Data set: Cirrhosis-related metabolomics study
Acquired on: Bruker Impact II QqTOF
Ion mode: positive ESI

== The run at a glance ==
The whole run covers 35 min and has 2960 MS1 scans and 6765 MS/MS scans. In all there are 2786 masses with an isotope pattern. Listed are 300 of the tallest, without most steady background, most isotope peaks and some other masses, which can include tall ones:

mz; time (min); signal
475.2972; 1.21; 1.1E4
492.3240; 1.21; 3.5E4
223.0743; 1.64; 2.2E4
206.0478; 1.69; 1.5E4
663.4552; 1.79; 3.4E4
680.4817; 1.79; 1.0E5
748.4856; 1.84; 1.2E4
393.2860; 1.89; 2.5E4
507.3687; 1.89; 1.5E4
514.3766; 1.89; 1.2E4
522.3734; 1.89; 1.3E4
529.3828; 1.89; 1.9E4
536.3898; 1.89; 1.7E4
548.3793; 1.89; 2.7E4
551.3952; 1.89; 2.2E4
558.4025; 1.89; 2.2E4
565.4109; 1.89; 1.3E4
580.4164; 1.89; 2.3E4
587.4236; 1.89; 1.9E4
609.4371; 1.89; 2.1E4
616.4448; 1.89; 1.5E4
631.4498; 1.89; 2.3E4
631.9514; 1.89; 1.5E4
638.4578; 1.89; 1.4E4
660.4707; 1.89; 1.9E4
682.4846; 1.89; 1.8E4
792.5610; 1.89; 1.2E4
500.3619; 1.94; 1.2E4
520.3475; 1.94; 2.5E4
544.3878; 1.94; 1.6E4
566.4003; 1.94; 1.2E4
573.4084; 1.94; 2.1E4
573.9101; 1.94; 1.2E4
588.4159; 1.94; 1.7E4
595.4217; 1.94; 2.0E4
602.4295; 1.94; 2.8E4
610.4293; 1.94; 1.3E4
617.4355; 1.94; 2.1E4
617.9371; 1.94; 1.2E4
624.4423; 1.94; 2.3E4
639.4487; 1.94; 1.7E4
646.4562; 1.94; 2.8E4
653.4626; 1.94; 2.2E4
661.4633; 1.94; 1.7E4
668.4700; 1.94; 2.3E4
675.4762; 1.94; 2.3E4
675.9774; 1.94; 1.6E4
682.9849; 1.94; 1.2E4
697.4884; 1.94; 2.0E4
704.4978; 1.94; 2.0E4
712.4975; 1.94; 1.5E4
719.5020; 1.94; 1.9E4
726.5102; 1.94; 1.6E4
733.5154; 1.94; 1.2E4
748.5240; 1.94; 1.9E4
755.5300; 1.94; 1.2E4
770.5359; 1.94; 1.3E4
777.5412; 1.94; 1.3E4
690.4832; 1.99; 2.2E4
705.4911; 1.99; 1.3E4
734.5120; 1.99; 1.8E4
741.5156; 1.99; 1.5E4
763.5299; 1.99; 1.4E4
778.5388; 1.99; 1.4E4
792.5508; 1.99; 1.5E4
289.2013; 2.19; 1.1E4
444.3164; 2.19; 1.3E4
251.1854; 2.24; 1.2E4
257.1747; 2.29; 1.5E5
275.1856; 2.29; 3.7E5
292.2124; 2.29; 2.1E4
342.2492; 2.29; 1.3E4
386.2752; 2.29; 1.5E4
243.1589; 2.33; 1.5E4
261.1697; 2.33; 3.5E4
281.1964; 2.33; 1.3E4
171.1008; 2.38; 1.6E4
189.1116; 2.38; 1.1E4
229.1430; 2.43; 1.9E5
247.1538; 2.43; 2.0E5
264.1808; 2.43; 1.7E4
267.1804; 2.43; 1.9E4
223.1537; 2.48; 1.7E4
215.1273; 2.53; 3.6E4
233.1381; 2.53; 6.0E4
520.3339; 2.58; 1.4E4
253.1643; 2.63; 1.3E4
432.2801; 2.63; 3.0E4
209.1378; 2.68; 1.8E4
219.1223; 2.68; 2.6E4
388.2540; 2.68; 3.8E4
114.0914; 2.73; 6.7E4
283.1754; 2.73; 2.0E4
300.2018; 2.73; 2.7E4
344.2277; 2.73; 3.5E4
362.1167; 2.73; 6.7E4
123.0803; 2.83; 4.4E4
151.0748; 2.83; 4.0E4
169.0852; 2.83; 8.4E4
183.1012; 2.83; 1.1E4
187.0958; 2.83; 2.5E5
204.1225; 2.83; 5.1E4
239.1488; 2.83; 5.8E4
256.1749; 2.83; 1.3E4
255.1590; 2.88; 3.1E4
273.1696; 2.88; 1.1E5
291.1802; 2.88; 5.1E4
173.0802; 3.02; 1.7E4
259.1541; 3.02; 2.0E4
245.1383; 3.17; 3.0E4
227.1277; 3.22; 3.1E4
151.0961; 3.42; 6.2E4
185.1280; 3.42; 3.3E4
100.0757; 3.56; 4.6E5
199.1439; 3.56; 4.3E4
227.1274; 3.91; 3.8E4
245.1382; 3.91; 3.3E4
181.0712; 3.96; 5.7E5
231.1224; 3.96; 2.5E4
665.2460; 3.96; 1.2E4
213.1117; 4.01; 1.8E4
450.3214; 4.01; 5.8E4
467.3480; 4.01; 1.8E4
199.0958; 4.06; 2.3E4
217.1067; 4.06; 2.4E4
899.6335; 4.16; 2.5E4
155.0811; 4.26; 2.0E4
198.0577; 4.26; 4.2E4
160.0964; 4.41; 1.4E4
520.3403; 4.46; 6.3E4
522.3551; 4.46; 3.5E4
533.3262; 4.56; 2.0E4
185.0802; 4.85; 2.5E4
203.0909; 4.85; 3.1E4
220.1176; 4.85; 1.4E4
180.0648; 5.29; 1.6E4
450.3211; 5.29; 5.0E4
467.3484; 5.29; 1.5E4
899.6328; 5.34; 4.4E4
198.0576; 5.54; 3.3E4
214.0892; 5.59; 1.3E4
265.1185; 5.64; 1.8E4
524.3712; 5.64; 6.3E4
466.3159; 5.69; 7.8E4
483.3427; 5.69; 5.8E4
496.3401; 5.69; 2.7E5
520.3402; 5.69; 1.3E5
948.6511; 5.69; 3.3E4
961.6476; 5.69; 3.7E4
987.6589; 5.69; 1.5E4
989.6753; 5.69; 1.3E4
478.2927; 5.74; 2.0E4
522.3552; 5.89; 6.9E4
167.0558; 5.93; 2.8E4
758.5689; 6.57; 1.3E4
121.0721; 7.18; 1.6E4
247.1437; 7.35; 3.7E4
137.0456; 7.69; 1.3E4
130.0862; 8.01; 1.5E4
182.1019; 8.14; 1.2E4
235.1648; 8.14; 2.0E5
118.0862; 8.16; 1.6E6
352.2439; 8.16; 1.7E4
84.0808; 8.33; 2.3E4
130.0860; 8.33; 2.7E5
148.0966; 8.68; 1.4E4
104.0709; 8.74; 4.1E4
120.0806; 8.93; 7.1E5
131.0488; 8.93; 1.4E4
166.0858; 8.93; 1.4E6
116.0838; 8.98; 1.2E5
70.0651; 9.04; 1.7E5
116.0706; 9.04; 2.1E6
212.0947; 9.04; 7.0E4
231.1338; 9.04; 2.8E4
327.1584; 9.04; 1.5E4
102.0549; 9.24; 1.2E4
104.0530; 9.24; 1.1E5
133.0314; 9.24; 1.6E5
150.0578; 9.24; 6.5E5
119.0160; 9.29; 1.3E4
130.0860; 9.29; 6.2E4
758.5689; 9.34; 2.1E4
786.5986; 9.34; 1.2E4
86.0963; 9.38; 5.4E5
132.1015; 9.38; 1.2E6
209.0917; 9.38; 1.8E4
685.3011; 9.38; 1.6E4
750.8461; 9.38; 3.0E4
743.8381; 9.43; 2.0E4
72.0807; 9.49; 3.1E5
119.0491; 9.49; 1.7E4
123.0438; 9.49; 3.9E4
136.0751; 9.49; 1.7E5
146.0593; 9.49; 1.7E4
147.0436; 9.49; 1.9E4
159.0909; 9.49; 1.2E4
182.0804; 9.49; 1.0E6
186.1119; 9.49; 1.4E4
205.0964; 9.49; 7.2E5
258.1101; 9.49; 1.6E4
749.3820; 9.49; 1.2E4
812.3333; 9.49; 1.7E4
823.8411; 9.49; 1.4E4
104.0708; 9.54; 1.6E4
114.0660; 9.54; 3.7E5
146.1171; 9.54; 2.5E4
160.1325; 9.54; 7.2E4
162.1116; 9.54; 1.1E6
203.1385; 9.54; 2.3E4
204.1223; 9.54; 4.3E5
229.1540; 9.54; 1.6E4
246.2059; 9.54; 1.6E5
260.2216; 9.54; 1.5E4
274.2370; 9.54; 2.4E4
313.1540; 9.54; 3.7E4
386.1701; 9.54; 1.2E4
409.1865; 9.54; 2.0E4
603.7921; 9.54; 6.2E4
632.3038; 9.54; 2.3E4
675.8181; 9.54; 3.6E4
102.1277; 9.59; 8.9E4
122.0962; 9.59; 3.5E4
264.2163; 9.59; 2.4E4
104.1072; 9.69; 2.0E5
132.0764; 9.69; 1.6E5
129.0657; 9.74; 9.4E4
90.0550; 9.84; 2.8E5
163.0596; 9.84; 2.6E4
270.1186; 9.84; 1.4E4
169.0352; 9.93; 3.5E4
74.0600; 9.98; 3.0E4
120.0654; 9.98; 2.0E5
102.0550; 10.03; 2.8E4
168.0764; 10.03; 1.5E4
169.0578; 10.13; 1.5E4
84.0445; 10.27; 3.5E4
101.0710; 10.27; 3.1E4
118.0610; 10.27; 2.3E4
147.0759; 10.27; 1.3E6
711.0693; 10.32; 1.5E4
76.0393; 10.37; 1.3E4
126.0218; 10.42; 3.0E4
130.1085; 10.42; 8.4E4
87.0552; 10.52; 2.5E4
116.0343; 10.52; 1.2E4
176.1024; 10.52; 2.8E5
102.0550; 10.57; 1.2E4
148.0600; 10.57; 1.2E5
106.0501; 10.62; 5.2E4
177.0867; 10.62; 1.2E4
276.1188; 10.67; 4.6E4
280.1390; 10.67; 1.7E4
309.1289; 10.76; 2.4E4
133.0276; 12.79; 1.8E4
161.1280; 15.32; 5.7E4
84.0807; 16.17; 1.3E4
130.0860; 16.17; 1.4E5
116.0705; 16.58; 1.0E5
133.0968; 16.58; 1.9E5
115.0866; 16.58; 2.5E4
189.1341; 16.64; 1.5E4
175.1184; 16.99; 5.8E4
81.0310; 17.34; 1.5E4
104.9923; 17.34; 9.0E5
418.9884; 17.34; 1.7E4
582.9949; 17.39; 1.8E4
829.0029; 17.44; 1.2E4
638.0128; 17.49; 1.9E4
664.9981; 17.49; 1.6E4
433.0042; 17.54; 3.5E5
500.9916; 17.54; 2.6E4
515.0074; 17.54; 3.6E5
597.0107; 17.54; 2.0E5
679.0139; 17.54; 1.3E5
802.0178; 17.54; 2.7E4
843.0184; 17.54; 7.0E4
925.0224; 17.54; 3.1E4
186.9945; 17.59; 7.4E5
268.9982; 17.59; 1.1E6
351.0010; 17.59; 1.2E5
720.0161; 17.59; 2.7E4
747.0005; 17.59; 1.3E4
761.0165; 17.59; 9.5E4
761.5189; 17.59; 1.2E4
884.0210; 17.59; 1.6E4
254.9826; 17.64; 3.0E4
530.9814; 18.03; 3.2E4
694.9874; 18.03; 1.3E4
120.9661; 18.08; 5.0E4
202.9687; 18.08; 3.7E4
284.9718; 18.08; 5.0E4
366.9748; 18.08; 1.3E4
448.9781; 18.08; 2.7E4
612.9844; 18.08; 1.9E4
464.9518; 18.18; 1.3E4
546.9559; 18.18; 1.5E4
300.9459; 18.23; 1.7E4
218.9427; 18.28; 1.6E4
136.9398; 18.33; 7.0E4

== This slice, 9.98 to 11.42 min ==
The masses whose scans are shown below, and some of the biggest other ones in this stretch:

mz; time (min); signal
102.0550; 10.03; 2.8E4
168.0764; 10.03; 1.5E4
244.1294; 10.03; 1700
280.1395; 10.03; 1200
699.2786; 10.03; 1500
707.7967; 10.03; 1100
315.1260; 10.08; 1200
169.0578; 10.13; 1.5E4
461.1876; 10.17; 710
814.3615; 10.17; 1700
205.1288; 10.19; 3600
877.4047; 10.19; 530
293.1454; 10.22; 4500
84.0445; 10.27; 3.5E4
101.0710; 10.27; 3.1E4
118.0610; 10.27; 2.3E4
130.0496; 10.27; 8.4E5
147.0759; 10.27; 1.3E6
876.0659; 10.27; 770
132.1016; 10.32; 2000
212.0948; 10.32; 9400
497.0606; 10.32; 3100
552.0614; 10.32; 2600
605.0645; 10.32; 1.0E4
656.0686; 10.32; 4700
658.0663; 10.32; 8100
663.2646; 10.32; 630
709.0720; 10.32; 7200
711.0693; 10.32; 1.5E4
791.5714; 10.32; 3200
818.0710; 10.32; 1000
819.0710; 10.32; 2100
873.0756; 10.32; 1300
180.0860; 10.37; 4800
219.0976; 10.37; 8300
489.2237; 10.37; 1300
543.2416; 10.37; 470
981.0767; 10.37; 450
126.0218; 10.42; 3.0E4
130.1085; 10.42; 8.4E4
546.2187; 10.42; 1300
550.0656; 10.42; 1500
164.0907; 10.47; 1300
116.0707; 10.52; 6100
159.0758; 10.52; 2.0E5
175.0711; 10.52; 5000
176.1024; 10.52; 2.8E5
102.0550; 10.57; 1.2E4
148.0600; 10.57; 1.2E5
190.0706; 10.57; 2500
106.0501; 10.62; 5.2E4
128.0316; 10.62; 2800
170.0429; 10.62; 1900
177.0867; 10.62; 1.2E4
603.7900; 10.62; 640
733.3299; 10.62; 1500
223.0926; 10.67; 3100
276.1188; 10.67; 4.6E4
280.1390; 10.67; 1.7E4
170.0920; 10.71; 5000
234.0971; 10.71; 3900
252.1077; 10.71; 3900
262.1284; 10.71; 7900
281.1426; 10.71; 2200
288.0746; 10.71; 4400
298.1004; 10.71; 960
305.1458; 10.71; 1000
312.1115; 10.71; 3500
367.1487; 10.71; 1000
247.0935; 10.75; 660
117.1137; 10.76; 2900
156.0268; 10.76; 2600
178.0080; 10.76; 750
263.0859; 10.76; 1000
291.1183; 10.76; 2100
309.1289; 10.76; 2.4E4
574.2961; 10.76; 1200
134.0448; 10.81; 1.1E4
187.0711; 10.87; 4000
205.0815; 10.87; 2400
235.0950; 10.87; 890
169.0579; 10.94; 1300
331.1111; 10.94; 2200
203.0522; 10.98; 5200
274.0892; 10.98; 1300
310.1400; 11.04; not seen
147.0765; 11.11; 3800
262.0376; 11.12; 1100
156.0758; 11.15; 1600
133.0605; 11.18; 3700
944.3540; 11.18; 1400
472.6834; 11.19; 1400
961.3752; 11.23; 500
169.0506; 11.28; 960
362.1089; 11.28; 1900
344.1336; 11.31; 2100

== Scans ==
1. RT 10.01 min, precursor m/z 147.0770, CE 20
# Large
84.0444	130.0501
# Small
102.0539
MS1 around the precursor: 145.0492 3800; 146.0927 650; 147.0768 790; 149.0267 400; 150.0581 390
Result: Likely Glutamine, NC(=O)CCC(N)C(=O)O (C5H10N2O3, [M+H]+). Class: Carboxylic acids and derivatives. A better scan would help confirm this.
Chance of each structure for C5H10N2O3 [M+H]+: Glutamine, NC(=O)CCC(N)C(=O)O: 0.85 | other: 0.15
Fragment ions: 130.0501: C5H8NO3+ | 102.0539: C4H8NO2+ | 84.0444: C4H6NO+

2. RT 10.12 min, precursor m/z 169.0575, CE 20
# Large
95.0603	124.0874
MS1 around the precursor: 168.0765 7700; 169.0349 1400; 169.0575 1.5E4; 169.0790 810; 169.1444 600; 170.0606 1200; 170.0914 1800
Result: Likely Glutamine, NC(=O)CCC(N)C(=O)O (C5H10N2O3, [M+Na]+). This ion alone may not settle the call.
Fragment ions: 95.0603: C5H7N2+

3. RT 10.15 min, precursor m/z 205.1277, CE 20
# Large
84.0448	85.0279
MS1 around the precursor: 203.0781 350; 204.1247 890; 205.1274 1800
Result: Tentative composition C7H17N4O3+. A better scan would help confirm this.
Fragment ions: 85.0279: C4H5O2+ | 84.0448: C4H6NO+

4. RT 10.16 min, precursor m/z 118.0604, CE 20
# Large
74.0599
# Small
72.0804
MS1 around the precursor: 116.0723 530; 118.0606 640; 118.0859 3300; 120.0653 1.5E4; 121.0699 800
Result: The ion is C3H8N3O2+. A better scan would help confirm this. The spectrum may be mixed.

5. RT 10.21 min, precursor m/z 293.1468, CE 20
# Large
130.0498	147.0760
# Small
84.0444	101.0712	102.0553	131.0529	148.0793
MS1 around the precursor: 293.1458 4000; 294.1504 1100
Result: Appears at about the same time as scan 1, and together they fit one molecule, C5H10N2O3, as [M+H]+ there and [2M+H]+ here. That would make the ion C10H21N4O6+.
Fragment ions: 147.0760: C5H11N2O3+ | 130.0498: C5H8NO3+ | 101.0712: C4H9N2O+ | 84.0444: C4H6NO+

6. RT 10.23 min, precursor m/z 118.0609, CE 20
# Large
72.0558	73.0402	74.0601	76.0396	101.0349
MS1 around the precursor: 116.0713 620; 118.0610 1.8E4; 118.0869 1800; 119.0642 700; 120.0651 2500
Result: C3H8N3O2+; most likely C3H7N3O2 as [M+H]+. No structure assigned. Class: Carboxylic acids and derivatives.
Fragment ions: 101.0349: C3H5N2O2+ | 76.0396: C2H6NO2+ | 73.0402: C2H5N2O+

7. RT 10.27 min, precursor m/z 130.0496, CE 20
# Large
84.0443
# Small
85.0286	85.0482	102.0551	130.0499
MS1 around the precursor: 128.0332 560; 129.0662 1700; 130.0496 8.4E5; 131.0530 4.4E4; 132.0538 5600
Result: This mass peaks at the same time as that of scan 1, and the two masses fit one molecule, C5H10N2O3, as [M+H]+ there and [M+H-NH3]+ here. The ion is then C5H8NO3+.
Fragment ions: 130.0499: C5H8NO3+ precursor | 84.0443: C4H6NO+

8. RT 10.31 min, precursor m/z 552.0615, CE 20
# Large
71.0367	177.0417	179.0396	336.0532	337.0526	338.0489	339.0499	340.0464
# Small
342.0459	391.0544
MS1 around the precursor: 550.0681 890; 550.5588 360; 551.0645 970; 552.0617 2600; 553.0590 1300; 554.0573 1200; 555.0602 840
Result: Formula candidates: C14H24N3O16P2+ 0.20. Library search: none.

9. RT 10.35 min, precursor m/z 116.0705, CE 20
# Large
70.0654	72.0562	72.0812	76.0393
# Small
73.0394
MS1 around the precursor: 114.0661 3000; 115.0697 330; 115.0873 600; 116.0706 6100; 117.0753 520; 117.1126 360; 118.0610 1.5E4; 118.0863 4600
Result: C5H10NO2+; most likely C5H9NO2 as [M+H]+. No structure assigned.
Chance of each structure for C5H9NO2 [M+H]+: 2-(propan-2-ylideneamino)acetic acid, CC(C)=NCC(=O)O: 0.30 | Proline, O=C(O)C1CCCN1: 0.04 | other: 0.66
Fragment ions: 76.0393: C2H6NO2+ | 72.0812: C4H10N+ | 70.0654: C4H8N+

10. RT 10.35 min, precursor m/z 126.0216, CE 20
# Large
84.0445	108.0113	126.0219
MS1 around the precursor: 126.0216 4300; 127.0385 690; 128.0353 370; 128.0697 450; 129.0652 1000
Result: Tentative composition C2H8NO3S+. Some main peaks are unassigned, so the spectrum may be mixed.

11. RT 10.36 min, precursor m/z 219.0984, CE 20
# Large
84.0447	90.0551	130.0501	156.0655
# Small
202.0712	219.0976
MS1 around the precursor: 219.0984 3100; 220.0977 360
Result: Neutral formula C8H14N2O5 ([M+H]+); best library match Gamma-Glutamylalanine, SMILES CC(NC(=O)CCC(N)C(=O)O)C(=O)O. Class: Organic acids and derivatives / Carboxylic acids and derivatives.
Fragment ions: 219.0976: C8H15N2O5+ precursor | 202.0712: C8H12NO5+ | 156.0655: C7H10NO3+ | 130.0501: C5H8NO3+ | 90.0551: C3H8NO2+ | 84.0447: C4H6NO+

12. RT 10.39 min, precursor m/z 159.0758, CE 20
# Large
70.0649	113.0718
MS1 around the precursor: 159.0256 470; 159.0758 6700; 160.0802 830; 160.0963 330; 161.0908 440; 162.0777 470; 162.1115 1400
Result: C6H11N2O3+; most likely C6H10N2O3 as [M+H]+. No structure assigned. Class: Carboxylic acids and derivatives.
Chance of each structure for C6H10N2O3 [M+H]+: 6-methyl-2-oxo-1,3-diazinane-4-carboxylic acid, CC1CC(C(=O)O)NC(=O)N1: 0.06 | 2-oxo-1,3-diazepane-4-carboxylic acid, O=C1NCCCC(C(=O)O)N1: 0.04 | other: 0.90
Fragment ions: 113.0718: C5H9N2O+ | 70.0649: C4H8N+

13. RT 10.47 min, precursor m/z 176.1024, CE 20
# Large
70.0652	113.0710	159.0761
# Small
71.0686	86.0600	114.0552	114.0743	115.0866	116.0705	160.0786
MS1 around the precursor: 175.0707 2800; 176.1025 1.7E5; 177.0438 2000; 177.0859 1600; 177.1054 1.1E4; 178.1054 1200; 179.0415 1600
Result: Level 2: Citrulline | C6H13N3O3 | [M+H]+ | NC(=O)NCCCC(N)C(=O)O. (Organic acids and derivatives / Carboxylic acids and derivatives).
Fragment ions: 159.0761: C6H11N2O3+ | 116.0705: C5H10NO2+ from *CCCC(N)C(=O)O | 115.0866: C5H11N2O+ | 114.0552: C5H8NO2+ | 113.0710: C5H9N2O+ | 70.0652: C4H8N+

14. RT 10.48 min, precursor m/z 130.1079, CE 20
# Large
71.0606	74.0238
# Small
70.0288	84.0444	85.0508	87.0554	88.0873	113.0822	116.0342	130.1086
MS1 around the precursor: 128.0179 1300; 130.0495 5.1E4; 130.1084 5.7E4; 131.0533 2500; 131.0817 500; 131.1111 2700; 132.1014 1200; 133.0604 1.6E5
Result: C4H12N5+; most likely C4H11N5 as [M+H]+. No structure assigned.
Fragment ions: 130.1086: C4H12N5+ precursor | 113.0822: C4H9N4+ | 88.0873: C3H10N3+ | 71.0606: C3H7N2+

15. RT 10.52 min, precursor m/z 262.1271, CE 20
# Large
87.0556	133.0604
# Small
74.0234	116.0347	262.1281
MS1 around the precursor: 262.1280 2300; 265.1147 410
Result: Tentative composition C11H20NO6+. A better scan would help confirm this. Some main peaks are unassigned, so the spectrum may be mixed.

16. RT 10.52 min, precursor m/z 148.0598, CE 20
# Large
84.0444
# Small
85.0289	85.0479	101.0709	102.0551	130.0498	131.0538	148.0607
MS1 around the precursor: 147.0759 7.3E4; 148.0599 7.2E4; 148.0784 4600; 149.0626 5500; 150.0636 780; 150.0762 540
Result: [M+H]+ of glutamic acid (C5H9NO4); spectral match. OC(=O)CCC(N)C(=O)O.
Fragment ions: 148.0607: C5H10NO4+ precursor | 130.0498: C5H8NO3+ | 102.0551: C4H8NO2+ | 85.0289: C4H5O2+ | 84.0444: C4H6NO+

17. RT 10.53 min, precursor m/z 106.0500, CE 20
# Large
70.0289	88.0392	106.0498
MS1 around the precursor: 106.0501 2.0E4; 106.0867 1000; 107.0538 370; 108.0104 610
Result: Likely SERINE, NC(CO)C(=O)O (C3H7NO3, [M+H]+). Class: Carboxylic acids and derivatives.
Chance of each structure for C3H7NO3 [M+H]+: SERINE, NC(CO)C(=O)O: 0.75 | other: 0.25
Fragment ions: 106.0498: C3H8NO3+ precursor | 88.0392: C3H6NO2+ | 70.0289: C3H4NO+

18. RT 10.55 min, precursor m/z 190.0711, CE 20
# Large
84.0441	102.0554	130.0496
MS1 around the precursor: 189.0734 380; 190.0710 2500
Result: C7H12NO5+; most likely C7H11NO5 as [M+H]+. No structure assigned. Class: Carboxylic acids and derivatives.
Chance of each structure for C7H11NO5 [M+H]+: N-acetyl-dl-glutamic acid, CC(=O)NC(CCC(=O)O)C(=O)O: 0.48 | other: 0.52
Fragment ions: 130.0496: C5H8NO3+ | 102.0554: C4H8NO2+ | 84.0441: C4H6NO+

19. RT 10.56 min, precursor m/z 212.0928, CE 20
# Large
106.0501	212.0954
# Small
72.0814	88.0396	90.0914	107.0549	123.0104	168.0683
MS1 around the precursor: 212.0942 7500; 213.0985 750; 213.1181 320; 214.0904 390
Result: Tentatively C[N+](C)(CCO)CCCS(=O)(=O)[O-] (C7H17NO4S, [M+H]+).
Chance of each structure for C7H17NO4S [M+H]+: C[N+](C)(CCO)CCCS(=O)(=O)[O-]: 0.65 | other: 0.35
Fragment ions: 212.0954: C7H18NO4S+ precursor | 168.0683: C5H14NO3S+ | 123.0104: C3H7O3S+ | 106.0501: C3H8NO3+ | 90.0914: C4H12NO+ | 88.0396: C3H6NO2+ | 72.0814: C4H10N+

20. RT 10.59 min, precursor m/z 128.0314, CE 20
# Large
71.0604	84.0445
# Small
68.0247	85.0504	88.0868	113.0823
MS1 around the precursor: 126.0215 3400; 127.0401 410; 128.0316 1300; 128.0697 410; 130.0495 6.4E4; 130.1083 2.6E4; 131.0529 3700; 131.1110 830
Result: Elutes with scan 17, and together they fit one molecule, C3H7NO3, as [M+H]+ there and [M+Na]+ here. The ion is then C3H7NNaO3+.

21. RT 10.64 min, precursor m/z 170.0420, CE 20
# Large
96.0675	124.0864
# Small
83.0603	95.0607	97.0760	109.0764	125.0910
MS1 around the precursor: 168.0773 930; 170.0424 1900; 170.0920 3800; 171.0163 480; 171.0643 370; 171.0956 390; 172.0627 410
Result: Elutes with scan 16, and the two masses fit one molecule, C5H9NO4, as [M+H]+ there and [M+Na]+ here. The ion is then C5H9NNaO4+.

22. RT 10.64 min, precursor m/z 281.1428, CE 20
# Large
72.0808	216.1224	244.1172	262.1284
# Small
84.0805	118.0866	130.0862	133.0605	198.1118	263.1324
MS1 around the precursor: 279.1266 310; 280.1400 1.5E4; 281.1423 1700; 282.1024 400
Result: C11H22NO7+; most likely C11H21NO7 as [M+H]+. No structure assigned. The selected precursor is its M+1 isotope peak.

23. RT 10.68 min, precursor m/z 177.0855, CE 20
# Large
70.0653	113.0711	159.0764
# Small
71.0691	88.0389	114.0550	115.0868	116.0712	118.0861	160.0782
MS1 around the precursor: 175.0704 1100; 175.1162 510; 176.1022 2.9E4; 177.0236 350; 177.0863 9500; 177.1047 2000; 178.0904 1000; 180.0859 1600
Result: Tentatively 2-amino-5-(carboxyamino)pentanoic acid, NC(CCCNC(=O)O)C(=O)O (C6H12N2O4, [M+H]+). Class: Carboxylic acids and derivatives.
Chance of each structure for C6H12N2O4 [M+H]+: 2-amino-5-(carboxyamino)pentanoic acid, NC(CCCNC(=O)O)C(=O)O: 0.63 | [3-(carboxyamino)-2-methylpropyl]carbamic acid, CC(CNC(=O)O)CNC(=O)O: 0.03 | other: 0.34
Fragment ions: 159.0764: C6H11N2O3+ | 118.0861: C5H12NO2+ | 116.0712: C5H10NO2+ | 115.0868: C5H11N2O+ | 114.0550: C5H8NO2+ | 113.0711: C5H9N2O+ | 88.0389: C3H6NO2+ | 70.0653: C4H8N+

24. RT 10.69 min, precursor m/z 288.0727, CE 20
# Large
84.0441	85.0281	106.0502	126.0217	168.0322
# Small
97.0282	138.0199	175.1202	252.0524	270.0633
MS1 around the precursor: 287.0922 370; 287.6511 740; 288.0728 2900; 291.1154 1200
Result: Neutral losses: H2O to 270.0633, 2 H2O to 252.0524, C6H10O5 to 126.0217. Formula candidates: C8H20NO6P2+ 0.22; C8H18NO8S+ 0.11. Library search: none.

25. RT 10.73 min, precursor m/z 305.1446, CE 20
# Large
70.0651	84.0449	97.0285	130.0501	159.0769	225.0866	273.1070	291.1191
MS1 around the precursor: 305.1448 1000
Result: C11H21N4O6+; most likely C11H20N4O6 as [M+H]+. No structure assigned.
Chance of each structure for C11H20N4O6 [M+H]+: gamma-glutamylcitrulline, NC(=O)NCCCC(NC(=O)CCC(N)C(=O)O)C(=O)O: 0.44 | NC(=O)CCC(NC(CCCNC(N)=O)C(=O)O)C(=O)O (in silico): 0.04 | other: 0.52
Fragment ions: 225.0866: C10H13N2O4+ | 159.0769: C6H11N2O3+ | 130.0501: C5H8NO3+ | 97.0285: C5H5O2+ | 84.0449: C4H6NO+ | 70.0651: C4H8N+

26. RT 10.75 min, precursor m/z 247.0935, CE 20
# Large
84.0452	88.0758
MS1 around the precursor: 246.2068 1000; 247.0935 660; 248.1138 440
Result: Tentatively succinylglutamine, NC(=O)CCC(NC(=O)CCC(=O)O)C(=O)O (C9H14N2O6, [M+H]+). Class: Carboxylic acids and derivatives. A better scan would help confirm this.
Chance of each structure for C9H14N2O6 [M+H]+: succinylglutamine, NC(=O)CCC(NC(=O)CCC(=O)O)C(=O)O: 0.56 | other: 0.44
Fragment ions: 88.0758: C4H10NO+ | 84.0452: C4H6NO+

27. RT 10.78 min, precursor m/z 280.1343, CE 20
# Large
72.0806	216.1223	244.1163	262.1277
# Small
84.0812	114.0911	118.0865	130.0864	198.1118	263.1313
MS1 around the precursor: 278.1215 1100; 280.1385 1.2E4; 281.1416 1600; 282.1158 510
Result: Fragments with one fitting formula: 118.0865 C5H12NO2+, 84.0812 C5H10N+, 72.0806 C4H10N+. Often a marker: 84.0812 (lysine or pipecolate immonium); isomers are possible. No confident formula. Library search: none.

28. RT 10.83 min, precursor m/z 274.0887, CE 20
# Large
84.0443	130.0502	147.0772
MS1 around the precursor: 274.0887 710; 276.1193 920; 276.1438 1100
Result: Tentative composition C9H17NNaO7+. This ion alone may not settle the call.
Fragment ions: 147.0772: C8H12NaO+ | 130.0502: C5H8NO3+ | 84.0443: C4H6NO+

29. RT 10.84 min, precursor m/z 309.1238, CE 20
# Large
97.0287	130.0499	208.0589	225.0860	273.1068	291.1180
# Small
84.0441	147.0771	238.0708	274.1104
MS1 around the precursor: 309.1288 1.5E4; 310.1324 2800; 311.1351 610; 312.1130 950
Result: No confident formula. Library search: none.

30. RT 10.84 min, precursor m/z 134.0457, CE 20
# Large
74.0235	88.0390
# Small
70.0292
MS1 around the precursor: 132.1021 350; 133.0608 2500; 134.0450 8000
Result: Aspartic acid, NC(CC(=O)O)C(=O)O; C4H7NO4, [M+H]+. No standard was run.
Chance of each structure for C4H7NO4 [M+H]+: Aspartic acid, NC(CC(=O)O)C(=O)O: 0.93 | other: 0.07
Fragment ions: 88.0390: C3H6NO2+ | 74.0235: C2H4NO2+ | 70.0292: C3H4NO+

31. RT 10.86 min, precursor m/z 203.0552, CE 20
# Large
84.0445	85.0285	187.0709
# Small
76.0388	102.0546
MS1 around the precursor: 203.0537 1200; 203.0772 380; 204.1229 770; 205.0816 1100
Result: Formula candidates: C9H7N4O2+ 0.61. If right, neutral C9H6N4O2, [M+H]+. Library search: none.

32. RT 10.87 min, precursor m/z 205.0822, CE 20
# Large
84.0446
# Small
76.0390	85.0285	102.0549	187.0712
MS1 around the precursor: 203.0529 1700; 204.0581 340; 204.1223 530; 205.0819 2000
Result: [M+H]+ of C7H12N2O5; a weak lead is NC(CCC(=O)O)C(=O)NCC(=O)O or something close to it. Class: Carboxylic acids and derivatives.
Fragment ions: 187.0712: C7H11N2O4+ | 102.0549: C4H8NO2+ | 85.0285: C4H5O2+ | 84.0446: C4H6NO+ | 76.0390: C2H6NO2+

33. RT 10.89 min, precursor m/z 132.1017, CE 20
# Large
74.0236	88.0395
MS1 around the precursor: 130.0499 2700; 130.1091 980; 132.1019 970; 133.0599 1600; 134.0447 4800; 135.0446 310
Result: C6H14NO2+; most likely C6H13NO2 as [M+H]+. No structure assigned.
Fragment ions: 88.0395: C3H6NO2+ | 74.0236: C2H4NO2+

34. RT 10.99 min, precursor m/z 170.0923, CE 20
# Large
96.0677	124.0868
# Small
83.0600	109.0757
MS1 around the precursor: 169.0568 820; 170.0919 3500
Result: C7H12N3O2+; most likely C7H11N3O2 as [M+H]+. No structure assigned. Class: Carboxylic acids and derivatives.
Chance of each structure for C7H11N3O2 [M+H]+: 1-Methyl-L-histidine, Cn1cnc(CC(N)C(=O)O)c1: 0.40 | 3-methylhistidine, Cn1cncc1CC(N)C(=O)O: 0.29 | other: 0.31
Fragment ions: 124.0868: C6H10N3+ | 109.0757: C6H9N2+ | 83.0600: C4H7N2+

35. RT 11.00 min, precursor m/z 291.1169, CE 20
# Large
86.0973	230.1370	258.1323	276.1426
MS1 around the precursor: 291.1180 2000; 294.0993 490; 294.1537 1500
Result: Tentative composition C11H19N2O7+. This ion alone may not settle the call. Some main peaks are unassigned, so the spectrum may be mixed.

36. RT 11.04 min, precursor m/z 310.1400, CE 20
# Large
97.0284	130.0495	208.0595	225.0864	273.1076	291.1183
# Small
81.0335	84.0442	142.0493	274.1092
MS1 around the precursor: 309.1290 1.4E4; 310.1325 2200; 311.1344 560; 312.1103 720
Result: Formula candidates: C14H20N3O5+ 0.26. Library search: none.

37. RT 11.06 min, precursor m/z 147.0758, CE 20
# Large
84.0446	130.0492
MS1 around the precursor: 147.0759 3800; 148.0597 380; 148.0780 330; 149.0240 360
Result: C5H11N2O3+; most likely C5H10N2O3 as [M+H]+. No structure assigned.
Chance of each structure for C5H10N2O3 [M+H]+: Glutamine, NC(=O)CCC(N)C(=O)O: 0.44 | other: 0.56
Fragment ions: 130.0492: C5H8NO3+ | 84.0446: C4H6NO+

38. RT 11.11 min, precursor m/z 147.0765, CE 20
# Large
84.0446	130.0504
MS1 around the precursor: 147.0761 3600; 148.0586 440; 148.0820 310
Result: C5H11N2O3+; most likely C5H10N2O3 as [M+H]+. No structure assigned.
Chance of each structure for C5H10N2O3 [M+H]+: Glutamine, NC(=O)CCC(N)C(=O)O: 0.44 | other: 0.56
Fragment ions: 130.0504: C5H8NO3+ | 84.0446: C4H6NO+

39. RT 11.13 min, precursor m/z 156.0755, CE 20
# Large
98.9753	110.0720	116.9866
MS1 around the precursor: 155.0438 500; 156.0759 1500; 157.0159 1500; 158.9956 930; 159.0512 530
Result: The ion is C6H10N3O2+. Some main peaks are unassigned, so the spectrum may be mixed.

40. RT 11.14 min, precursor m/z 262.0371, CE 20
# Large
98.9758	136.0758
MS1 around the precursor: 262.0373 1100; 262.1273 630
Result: Tentatively tyrosine O-sulfate, NC(Cc1ccc(OS(=O)(=O)O)cc1)C(=O)O (C9H11NO6S, [M+H]+). A better scan would help confirm this.
Chance of each structure for C9H11NO6S [M+H]+: tyrosine O-sulfate, NC(Cc1ccc(OS(=O)(=O)O)cc1)C(=O)O: 0.58 | other: 0.42
Fragment ions: 136.0758: C8H10NO+ | 98.9758: H3O4S+

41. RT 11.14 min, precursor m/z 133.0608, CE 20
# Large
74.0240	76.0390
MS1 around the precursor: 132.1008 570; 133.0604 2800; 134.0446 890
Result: C4H9N2O3+; most likely C4H8N2O3 as [M+H]+. No structure assigned.
Fragment ions: 76.0390: C2H6NO2+ | 74.0240: C2H4NO2+

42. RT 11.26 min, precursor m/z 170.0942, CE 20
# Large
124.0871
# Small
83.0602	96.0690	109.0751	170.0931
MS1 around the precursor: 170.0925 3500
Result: C7H12N3O2+; most likely C7H11N3O2 as [M+H]+. No structure assigned.
Chance of each structure for C7H11N3O2 [M+H]+: 1-Methyl-L-histidine, Cn1cnc(CC(N)C(=O)O)c1: 0.40 | 3-methylhistidine, Cn1cncc1CC(N)C(=O)O: 0.29 | other: 0.31
Fragment ions: 170.0931: C7H12N3O2+ precursor | 124.0871: C6H10N3+ | 109.0751: C6H9N2+ | 83.0602: C4H7N2+

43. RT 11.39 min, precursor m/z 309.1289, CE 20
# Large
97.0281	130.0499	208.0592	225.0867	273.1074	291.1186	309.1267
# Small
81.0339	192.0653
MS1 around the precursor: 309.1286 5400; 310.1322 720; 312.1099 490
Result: C11H21N2O8+; most likely C11H20N2O8 as [M+H]+. No structure assigned. Class: Carboxylic acids and derivatives.
Chance of each structure for C11H20N2O8 [M+H]+: NC(=O)CCC(NCC(=O)C(O)C(O)C(O)CO)C(=O)O: 0.45 | NC(=O)CCC(NC(C=O)C(O)C(O)C(O)CO)C(=O)O (in silico): 0.03 | other: 0.52
Fragment ions: 309.1267: C11H21N2O8+ precursor | 291.1186: C11H19N2O7+ | 273.1074: C11H17N2O6+ | 225.0867: C10H13N2O4+ | 208.0592: C10H10NO4+ | 192.0653: C10H10NO3+ | 130.0499: C5H8NO3+ | 97.0281: C5H5O2+ | 81.0339: C5H5O+

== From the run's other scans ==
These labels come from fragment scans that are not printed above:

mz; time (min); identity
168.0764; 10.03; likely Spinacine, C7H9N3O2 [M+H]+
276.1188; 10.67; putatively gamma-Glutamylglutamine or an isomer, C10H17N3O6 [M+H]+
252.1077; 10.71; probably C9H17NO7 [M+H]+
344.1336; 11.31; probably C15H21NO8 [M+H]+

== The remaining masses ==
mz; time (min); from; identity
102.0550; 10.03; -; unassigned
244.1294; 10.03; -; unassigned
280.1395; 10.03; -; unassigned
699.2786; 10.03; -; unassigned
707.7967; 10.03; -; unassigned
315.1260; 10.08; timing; probably [2M+Na]+ of the molecule that gives 169.0578 (likely Glutamine)
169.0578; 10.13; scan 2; likely Glutamine, C5H10N2O3 [M+Na]+
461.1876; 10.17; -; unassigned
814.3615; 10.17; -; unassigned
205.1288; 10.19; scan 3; tentatively C7H17N4O3+
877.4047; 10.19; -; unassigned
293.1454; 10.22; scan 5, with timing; probably [2M+H]+ of the molecule that gives 147.0759 (likely Glutamine)
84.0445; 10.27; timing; probably an in-source fragment of the molecule that gives 147.0759 (likely Glutamine)
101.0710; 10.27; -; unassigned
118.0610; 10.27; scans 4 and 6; probably C3H7N3O2 [M+H]+
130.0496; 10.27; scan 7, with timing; probably [M+H-NH3]+ of the molecule that gives 147.0759 (likely Glutamine)
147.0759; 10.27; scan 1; likely Glutamine, C5H10N2O3 [M+H]+
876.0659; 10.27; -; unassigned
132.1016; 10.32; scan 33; probably C6H13NO2 [M+H]+
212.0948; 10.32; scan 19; tentatively C[N+](C)(CCO)CCCS(=O)(=O)[O-], C7H17NO4S [M+H]+, usually a lab contaminant
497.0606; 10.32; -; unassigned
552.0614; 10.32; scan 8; unassigned
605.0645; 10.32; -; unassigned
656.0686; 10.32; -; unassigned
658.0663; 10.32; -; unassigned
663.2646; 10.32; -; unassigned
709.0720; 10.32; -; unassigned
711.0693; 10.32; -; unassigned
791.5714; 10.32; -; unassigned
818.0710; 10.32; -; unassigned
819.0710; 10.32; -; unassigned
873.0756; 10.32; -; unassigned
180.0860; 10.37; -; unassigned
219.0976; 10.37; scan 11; putatively Gamma-Glutamylalanine, C8H14N2O5 [M+H]+
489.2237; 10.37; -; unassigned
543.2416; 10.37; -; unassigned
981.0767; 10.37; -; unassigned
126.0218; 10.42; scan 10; tentatively C2H8NO3S+ (the spectrum may be mixed)
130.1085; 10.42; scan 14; probably C4H11N5 [M+H]+
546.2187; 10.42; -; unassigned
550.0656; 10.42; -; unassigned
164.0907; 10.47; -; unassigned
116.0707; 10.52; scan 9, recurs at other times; probably C5H9NO2 [M+H]+ (perhaps background, or a peak's tail)
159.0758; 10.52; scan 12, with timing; probably [M+H-NH3]+ of the molecule that gives 176.1024 (putatively Citrulline)
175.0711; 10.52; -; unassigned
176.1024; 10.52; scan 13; putatively Citrulline, C6H13N3O3 [M+H]+
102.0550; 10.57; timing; probably an in-source fragment of the molecule that gives 148.0600 (putatively glutamic acid)
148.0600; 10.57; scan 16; putatively glutamic acid, C5H9NO4 [M+H]+
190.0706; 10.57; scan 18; probably C7H11NO5 [M+H]+
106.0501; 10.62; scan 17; likely SERINE, C3H7NO3 [M+H]+
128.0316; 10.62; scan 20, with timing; probably [M+Na]+ of the molecule that gives 106.0501 (likely SERINE)
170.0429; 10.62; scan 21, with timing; probably [M+Na]+ of the molecule that gives 148.0600 (putatively glutamic acid)
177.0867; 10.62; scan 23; tentatively 2-amino-5-(carboxyamino)pentanoic acid, C6H12N2O4 [M+H]+
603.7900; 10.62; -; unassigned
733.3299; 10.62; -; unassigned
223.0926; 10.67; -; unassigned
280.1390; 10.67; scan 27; unassigned
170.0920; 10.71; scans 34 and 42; probably C7H11N3O2 [M+H]+
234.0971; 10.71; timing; probably [M+H-H2O]+ of the molecule that gives 252.1077 (C9H17NO7)
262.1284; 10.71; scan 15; tentatively C11H20NO6+ (the spectrum may be mixed)
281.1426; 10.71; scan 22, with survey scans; probably an isotope peak of 280.1390
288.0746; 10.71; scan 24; unassigned
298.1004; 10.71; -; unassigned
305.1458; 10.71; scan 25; probably C11H20N4O6 [M+H]+
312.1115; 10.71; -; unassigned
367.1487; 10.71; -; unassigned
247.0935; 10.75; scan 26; tentatively succinylglutamine, C9H14N2O6 [M+H]+
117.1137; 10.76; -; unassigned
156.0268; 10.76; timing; probably [M+Na]+ of the molecule that gives 134.0448 (Aspartic acid)
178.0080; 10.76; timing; probably [M+2Na-H]+ of the molecule that gives 134.0448 (Aspartic acid)
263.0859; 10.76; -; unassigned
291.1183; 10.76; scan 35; tentatively C11H19N2O7+ (the spectrum may be mixed)
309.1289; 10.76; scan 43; probably C11H20N2O8 [M+H]+
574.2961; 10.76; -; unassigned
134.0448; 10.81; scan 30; Aspartic acid, C4H7NO4 [M+H]+
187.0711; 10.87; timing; probably an in-source fragment of the molecule that gives 205.0815 (tentatively NC(CCC(=O)O)C(=O)NCC(=O)O or an isomer)
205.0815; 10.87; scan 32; tentatively NC(CCC(=O)O)C(=O)NCC(=O)O or an isomer, C7H12N2O5 [M+H]+
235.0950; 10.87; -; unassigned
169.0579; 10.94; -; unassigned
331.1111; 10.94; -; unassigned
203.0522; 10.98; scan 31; unassigned
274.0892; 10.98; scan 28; tentatively C9H17NNaO7+
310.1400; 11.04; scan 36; unassigned
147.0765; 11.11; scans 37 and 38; probably C5H10N2O3 [M+H]+
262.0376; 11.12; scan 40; tentatively tyrosine O-sulfate, C9H11NO6S [M+H]+
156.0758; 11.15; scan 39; probably C6H10N3O2+ (the spectrum may be mixed)
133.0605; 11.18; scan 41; probably C4H8N2O3 [M+H]+
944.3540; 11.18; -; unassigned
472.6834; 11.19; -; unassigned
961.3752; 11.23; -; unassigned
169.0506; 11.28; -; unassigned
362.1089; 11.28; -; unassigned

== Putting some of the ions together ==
- At 10.13 min, 2 masses probably come from one molecule, likely Glutamine (C5H10N2O3): 169.0578 [M+Na]+ and 315.1260 [2M+Na]+.
- At 10.27 min, 4 masses probably come from one molecule, likely Glutamine (C5H10N2O3): 147.0759 [M+H]+, 293.1454 [2M+H]+, 130.0496 [M+H-NH3]+ and 84.0445 fragment.
- At 10.52 min, 2 masses probably come from one molecule, putatively Citrulline (C6H13N3O3): 176.1024 [M+H]+ and 159.0758 [M+H-NH3]+.
- At 10.57 min, 3 masses probably come from one molecule, putatively glutamic acid (C5H9NO4): 148.0600 [M+H]+, 170.0429 [M+Na]+ and 102.0550 fragment.
- At 10.62 min, 2 masses probably come from one molecule, likely SERINE (C3H7NO3): 106.0501 [M+H]+ and 128.0316 [M+Na]+.
- At 10.71 min, 2 masses probably come from one molecule, C9H17NO7: 252.1077 [M+H]+ and 234.0971 [M+H-H2O]+.
- At 10.81 min, 3 masses probably come from one molecule, Aspartic acid (C4H7NO4): 134.0448 [M+H]+, 156.0268 [M+Na]+ and 178.0080 [M+2Na-H]+.
- At 10.87 min, 2 masses probably come from one molecule, tentatively NC(CCC(=O)O)C(=O)NCC(=O)O or an isomer (C7H12N2O5): 205.0815 [M+H]+ and 187.0711 fragment.